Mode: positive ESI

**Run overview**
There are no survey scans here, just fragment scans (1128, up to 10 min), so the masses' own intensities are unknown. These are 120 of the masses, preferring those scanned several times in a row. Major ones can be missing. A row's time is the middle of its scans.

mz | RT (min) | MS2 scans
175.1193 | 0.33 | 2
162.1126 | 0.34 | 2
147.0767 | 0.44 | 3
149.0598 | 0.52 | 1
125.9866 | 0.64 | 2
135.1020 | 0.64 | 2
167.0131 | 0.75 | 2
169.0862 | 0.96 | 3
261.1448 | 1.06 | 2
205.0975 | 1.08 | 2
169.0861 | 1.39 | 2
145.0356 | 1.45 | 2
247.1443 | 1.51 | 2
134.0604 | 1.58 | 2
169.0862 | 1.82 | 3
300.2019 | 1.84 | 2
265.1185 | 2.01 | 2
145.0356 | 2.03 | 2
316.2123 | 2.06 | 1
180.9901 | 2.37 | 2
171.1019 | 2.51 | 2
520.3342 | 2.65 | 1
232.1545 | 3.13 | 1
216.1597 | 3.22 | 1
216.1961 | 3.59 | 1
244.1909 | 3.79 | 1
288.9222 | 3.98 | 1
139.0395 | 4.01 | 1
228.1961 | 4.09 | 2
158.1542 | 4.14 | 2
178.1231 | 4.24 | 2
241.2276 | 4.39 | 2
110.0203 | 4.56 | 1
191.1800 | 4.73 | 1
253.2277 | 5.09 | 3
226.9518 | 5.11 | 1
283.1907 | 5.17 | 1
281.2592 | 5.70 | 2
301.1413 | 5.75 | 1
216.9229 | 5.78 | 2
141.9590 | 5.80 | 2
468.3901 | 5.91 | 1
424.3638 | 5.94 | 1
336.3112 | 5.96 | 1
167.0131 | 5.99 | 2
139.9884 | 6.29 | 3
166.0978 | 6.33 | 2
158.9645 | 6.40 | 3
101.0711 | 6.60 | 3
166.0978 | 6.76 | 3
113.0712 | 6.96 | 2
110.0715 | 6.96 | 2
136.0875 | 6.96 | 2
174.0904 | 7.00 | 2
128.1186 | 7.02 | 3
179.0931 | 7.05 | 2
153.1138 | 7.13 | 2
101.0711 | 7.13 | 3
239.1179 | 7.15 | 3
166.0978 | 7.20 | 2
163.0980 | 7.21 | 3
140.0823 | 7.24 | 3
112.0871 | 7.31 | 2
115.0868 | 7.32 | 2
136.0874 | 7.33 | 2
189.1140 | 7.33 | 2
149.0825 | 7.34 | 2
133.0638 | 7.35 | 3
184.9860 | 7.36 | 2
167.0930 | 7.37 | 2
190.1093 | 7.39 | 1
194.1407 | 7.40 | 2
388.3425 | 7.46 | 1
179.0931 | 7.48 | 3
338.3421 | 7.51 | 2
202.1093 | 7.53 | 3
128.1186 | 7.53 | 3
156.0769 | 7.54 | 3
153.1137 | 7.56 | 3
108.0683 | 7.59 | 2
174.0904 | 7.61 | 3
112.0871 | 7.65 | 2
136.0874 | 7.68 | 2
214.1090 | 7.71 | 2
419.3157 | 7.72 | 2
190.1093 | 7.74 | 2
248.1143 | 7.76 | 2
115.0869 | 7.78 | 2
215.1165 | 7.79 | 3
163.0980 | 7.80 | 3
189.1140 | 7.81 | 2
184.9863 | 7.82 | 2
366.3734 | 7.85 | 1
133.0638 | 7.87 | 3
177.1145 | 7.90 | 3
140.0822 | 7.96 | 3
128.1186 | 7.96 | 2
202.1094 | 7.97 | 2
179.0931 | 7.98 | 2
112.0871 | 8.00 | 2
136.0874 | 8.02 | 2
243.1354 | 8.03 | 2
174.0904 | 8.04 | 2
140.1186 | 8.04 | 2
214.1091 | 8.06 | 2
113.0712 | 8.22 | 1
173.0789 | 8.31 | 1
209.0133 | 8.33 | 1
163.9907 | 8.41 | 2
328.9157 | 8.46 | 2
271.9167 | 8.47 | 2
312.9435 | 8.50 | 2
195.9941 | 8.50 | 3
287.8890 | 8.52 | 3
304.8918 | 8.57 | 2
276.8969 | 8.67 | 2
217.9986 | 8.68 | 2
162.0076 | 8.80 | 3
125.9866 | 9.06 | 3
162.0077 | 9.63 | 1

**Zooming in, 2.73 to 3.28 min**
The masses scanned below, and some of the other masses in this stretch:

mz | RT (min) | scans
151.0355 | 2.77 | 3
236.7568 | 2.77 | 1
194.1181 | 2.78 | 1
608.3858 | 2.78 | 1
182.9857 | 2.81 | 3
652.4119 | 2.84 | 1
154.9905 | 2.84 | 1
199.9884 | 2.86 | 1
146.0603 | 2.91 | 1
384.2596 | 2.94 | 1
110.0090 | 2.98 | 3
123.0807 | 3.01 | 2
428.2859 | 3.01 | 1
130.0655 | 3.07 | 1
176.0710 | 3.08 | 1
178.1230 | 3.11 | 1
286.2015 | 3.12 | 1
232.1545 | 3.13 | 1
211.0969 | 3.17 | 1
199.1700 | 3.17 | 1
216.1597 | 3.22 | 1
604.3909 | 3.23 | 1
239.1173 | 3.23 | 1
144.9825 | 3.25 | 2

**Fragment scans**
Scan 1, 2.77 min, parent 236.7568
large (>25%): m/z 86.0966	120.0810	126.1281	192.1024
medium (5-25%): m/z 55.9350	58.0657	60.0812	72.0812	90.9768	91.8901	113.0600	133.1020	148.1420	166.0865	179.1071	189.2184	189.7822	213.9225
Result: No formula scored well. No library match.

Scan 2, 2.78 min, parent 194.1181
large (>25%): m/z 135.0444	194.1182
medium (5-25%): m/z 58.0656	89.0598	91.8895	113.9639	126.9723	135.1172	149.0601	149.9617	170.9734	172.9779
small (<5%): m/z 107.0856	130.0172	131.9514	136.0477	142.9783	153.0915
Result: Mass differences fit C2H7N to 149.0601, C3H9N to 135.0444. Assigned product ions: 149.0601 C9H9O2+, 135.1172 C10H15+, 135.0444 C8H7O2+, 58.0656 C3H8N+. Tentative composition C11H16NO2+. Confidence 0.66.
Candidates for C11H16NO2 [M]+, with the chance of each:
(3-carboxyphenyl)methyl-trimethylazanium, C[N+](C)(C)Cc1cccc(C(=O)O)c1 (47%)
(4-carboxyphenyl)methyl-trimethylazanium, C[N+](C)(C)Cc1ccc(C(=O)O)cc1 (5%)
something else (48%)

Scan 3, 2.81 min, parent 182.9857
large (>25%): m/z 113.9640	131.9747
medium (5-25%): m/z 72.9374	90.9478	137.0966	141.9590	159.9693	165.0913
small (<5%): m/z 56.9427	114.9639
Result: Likely inorganic or metal-containing ion. Confidence 0.80.

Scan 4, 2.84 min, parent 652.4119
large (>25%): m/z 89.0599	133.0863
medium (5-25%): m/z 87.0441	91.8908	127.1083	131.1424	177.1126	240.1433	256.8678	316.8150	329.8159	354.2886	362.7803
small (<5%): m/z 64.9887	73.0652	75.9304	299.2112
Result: Likely HO-PEG14-OH, OCCOCCOCCOCCOCCOCCOCCOCCOCCOCCOCCOCCOCCOCCO (C28H58O15, [M+NH4]+). This scan alone may not settle the call. Confidence 0.71.
Candidates for C28H58O15 [M+NH4]+, with the chance of each:
HO-PEG14-OH, OCCOCCOCCOCCOCCOCCOCCOCCOCCOCCOCCOCCOCCOCCO (71%)
something else (29%)

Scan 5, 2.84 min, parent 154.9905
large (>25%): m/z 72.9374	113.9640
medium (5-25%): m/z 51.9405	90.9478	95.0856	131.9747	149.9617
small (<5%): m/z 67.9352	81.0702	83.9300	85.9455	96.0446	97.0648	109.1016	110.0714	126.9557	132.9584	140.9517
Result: Likely inorganic or metal-containing ion. Confidence 0.80.

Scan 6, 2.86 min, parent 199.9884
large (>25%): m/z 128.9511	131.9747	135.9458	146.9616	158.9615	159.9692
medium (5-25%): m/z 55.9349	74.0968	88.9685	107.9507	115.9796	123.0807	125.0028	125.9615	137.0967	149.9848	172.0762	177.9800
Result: Likely inorganic or metal-containing ion. Confidence 0.80.

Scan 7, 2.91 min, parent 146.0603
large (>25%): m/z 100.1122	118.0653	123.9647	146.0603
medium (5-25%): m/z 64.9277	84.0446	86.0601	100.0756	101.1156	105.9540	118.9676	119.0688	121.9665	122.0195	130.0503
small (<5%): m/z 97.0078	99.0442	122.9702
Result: Mass differences fit CO to 118.0653. The ion is C9H8NO+. Some main peaks are unassigned, so the spectrum may be mixed.

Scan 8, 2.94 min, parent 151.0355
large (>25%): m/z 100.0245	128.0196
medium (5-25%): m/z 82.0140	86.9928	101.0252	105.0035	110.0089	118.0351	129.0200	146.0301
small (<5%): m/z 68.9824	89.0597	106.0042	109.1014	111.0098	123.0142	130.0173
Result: Likely magnesium adduct ion: MgC5H7N2O2+. Confidence 0.79.

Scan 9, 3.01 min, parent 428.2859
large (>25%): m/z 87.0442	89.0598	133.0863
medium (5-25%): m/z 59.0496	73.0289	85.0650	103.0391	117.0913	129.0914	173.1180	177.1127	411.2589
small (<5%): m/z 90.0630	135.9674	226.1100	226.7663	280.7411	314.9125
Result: Fragments: 133.0863 C6H13O3+, 89.0598 C4H9O2+. [M+NH4]+ of C19H38O9; best candidate, uncertain: C=CCOCCOCCOCCOCCOCCOCCOCCOCCO. Confidence 0.60. Likely class: Organooxygen compounds.
Candidates for C19H38O9 [M+NH4]+, with the chance of each:
C=CCOCCOCCOCCOCCOCCOCCOCCOCCO (60%)
C=C(C)OCCOCCOCCOCCOCCOCCOCCOCCO (5%)
something else (35%)

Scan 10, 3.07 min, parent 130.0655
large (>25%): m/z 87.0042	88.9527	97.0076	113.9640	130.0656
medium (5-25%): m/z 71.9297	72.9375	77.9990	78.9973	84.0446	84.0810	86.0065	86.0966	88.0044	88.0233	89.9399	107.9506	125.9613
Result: Tentative composition C9H8N+. Another ion of the same compound would help confirm this. Some main peaks are unassigned, so the spectrum may be mixed.

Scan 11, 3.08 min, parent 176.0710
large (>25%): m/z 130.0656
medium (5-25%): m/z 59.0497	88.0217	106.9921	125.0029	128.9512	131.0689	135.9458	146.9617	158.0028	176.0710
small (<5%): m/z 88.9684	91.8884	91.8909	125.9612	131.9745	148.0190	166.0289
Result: Mass differences fit CH2O2 to 130.0656. Likely Indole-3-acetic acid, O=C(O)Cc1c[nH]c2ccccc12 (C10H9NO2, [M+H]+). Confidence 0.81. Likely class: Indoles and derivatives.
Candidates for C10H9NO2 [M+H]+, with the chance of each:
Indole-3-acetic acid, O=C(O)Cc1c[nH]c2ccccc12 (81%)
something else (19%)

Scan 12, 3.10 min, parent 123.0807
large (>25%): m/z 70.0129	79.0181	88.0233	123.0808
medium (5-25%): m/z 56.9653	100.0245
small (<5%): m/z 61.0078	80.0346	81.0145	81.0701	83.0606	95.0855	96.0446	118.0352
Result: Likely formula C8H10O ([M+H]+, ion C8H11O+).

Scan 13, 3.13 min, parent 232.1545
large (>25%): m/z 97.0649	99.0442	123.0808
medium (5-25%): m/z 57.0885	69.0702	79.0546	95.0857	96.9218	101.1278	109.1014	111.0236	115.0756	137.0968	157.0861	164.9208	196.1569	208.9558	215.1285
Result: Mass differences fit NH3 to 215.1285. Assigned product ions: 99.0442 C5H7O2+, 97.0649 C6H9O+. Likely formula C11H18O4 ([M+NH4]+, ion C11H22NO4+). Confidence 0.88.

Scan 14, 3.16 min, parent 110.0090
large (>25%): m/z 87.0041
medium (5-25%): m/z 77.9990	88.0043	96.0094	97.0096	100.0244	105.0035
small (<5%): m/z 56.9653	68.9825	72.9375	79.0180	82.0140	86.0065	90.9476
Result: Likely magnesium adduct ion: MgC3H4NO2+. Confidence 0.94.

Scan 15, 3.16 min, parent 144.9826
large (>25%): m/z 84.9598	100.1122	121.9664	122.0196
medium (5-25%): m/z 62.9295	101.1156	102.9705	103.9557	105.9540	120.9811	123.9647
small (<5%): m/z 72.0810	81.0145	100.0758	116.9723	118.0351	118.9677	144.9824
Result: Likely inorganic or metal-containing ion. Confidence 0.80.

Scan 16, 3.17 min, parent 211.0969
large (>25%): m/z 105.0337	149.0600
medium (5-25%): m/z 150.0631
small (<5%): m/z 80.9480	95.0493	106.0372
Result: Peaks explained: 149.0600 C9H9O2+, 105.0337 C7H5O+. Likely 2-(2-Hydroxyethoxy)ethyl benzoate, O=C(OCCOCCO)c1ccccc1 (C11H14O4, [M+H]+). Confidence 0.76.
Candidates for C11H14O4 [M+H]+, with the chance of each:
2-(2-Hydroxyethoxy)ethyl benzoate, O=C(OCCOCCO)c1ccccc1 (76%)
something else (24%)

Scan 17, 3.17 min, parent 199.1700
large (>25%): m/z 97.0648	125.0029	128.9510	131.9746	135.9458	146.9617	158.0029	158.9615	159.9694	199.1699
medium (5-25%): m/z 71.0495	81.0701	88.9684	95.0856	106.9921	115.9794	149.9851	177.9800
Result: Peaks explained: 97.0648 C6H9O+, 95.0856 C7H11+, 81.0701 C6H9+, 71.0495 C4H7O+. Likely formula C12H22O2 ([M+H]+, ion C12H23O2+). Some main peaks are unassigned, so the spectrum may be mixed.

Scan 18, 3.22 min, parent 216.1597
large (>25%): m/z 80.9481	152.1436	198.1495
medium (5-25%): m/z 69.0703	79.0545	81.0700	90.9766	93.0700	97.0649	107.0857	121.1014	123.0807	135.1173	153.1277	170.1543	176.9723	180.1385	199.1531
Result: Mass differences fit H2O to 198.1495, CH2O2 + H2O to 152.1436. Fragment formulas: 198.1495 C11H20NO2+, 152.1436 C10H18N+. Likely formula C11H21NO3 ([M+H]+, ion C11H22NO3+). Confidence 0.86.
Candidates for C11H21NO3 [M+H]+, with the chance of each:
11-amino-11-oxoundecanoic acid, NC(=O)CCCCCCCCCC(=O)O (in silico) (17%)
something else (83%)

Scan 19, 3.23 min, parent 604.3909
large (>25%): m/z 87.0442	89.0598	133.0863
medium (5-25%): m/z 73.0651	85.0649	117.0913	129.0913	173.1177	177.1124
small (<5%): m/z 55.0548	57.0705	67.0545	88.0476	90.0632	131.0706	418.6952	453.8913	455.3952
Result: Assigned product ions: 133.0863 C6H13O3+, 129.0913 C7H13O2+, 89.0598 C4H9O2+, 87.0442 C4H7O2+. [M+NH4]+ of C27H54O13; best candidate, uncertain: C=CCOCCOCCOCCOCCOCCOCCOCCOCCOCCOCCOCCOCCO. Confidence 0.56.
Candidates for C27H54O13 [M+NH4]+, with the chance of each:
C=CCOCCOCCOCCOCCOCCOCCOCCOCCOCCOCCOCCOCCO (56%)
something else (44%)

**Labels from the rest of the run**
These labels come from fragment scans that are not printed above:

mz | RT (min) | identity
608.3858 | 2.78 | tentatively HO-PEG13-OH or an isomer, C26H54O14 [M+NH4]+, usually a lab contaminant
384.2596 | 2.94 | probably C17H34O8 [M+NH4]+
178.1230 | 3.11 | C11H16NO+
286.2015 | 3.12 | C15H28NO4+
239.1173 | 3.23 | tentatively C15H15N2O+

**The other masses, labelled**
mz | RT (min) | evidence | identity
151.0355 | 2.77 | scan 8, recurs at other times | probably a magnesium adduct ion (perhaps background, or a peak's tail)
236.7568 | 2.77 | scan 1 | no label
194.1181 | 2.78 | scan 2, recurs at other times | tentatively C11H16NO2+ (perhaps background, or a peak's tail)
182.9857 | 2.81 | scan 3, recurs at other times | probably an inorganic or metal-containing ion (perhaps background, or a peak's tail)
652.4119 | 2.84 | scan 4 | likely HO-PEG14-OH, C28H58O15 [M+NH4]+, usually a lab contaminant
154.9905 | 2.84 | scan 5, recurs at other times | probably an inorganic or metal-containing ion (perhaps background, or a peak's tail)
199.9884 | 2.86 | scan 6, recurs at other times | probably an inorganic or metal-containing ion (perhaps background, or a peak's tail)
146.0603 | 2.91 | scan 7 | probably C9H8NO+ (the spectrum may be mixed)
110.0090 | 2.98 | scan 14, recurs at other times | probably a magnesium adduct ion (perhaps background, or a peak's tail)
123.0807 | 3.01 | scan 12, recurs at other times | probably C8H10O [M+H]+ (perhaps background, or a peak's tail)
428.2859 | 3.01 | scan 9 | tentatively C=CCOCCOCCOCCOCCOCCOCCOCCOCCO, C19H38O9 [M+NH4]+, usually a lab contaminant
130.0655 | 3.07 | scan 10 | tentatively C9H8N+ (the spectrum may be mixed)
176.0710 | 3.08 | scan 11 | likely Indole-3-acetic acid, C10H9NO2 [M+H]+
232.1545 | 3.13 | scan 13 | probably C11H18O4 [M+NH4]+
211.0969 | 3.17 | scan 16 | likely 2-(2-Hydroxyethoxy)ethyl benzoate, C11H14O4 [M+H]+, usually a lab contaminant
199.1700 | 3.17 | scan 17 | probably C12H22O2 [M+H]+ (the spectrum may be mixed)
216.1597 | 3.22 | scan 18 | probably C11H21NO3 [M+H]+
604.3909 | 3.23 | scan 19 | tentatively C=CCOCCOCCOCCOCCOCCOCCOCCOCCOCCOCCOCCOCCO, C27H54O13 [M+NH4]+, usually a lab contaminant
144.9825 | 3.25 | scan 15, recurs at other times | probably an inorganic or metal-containing ion (perhaps background, or a peak's tail)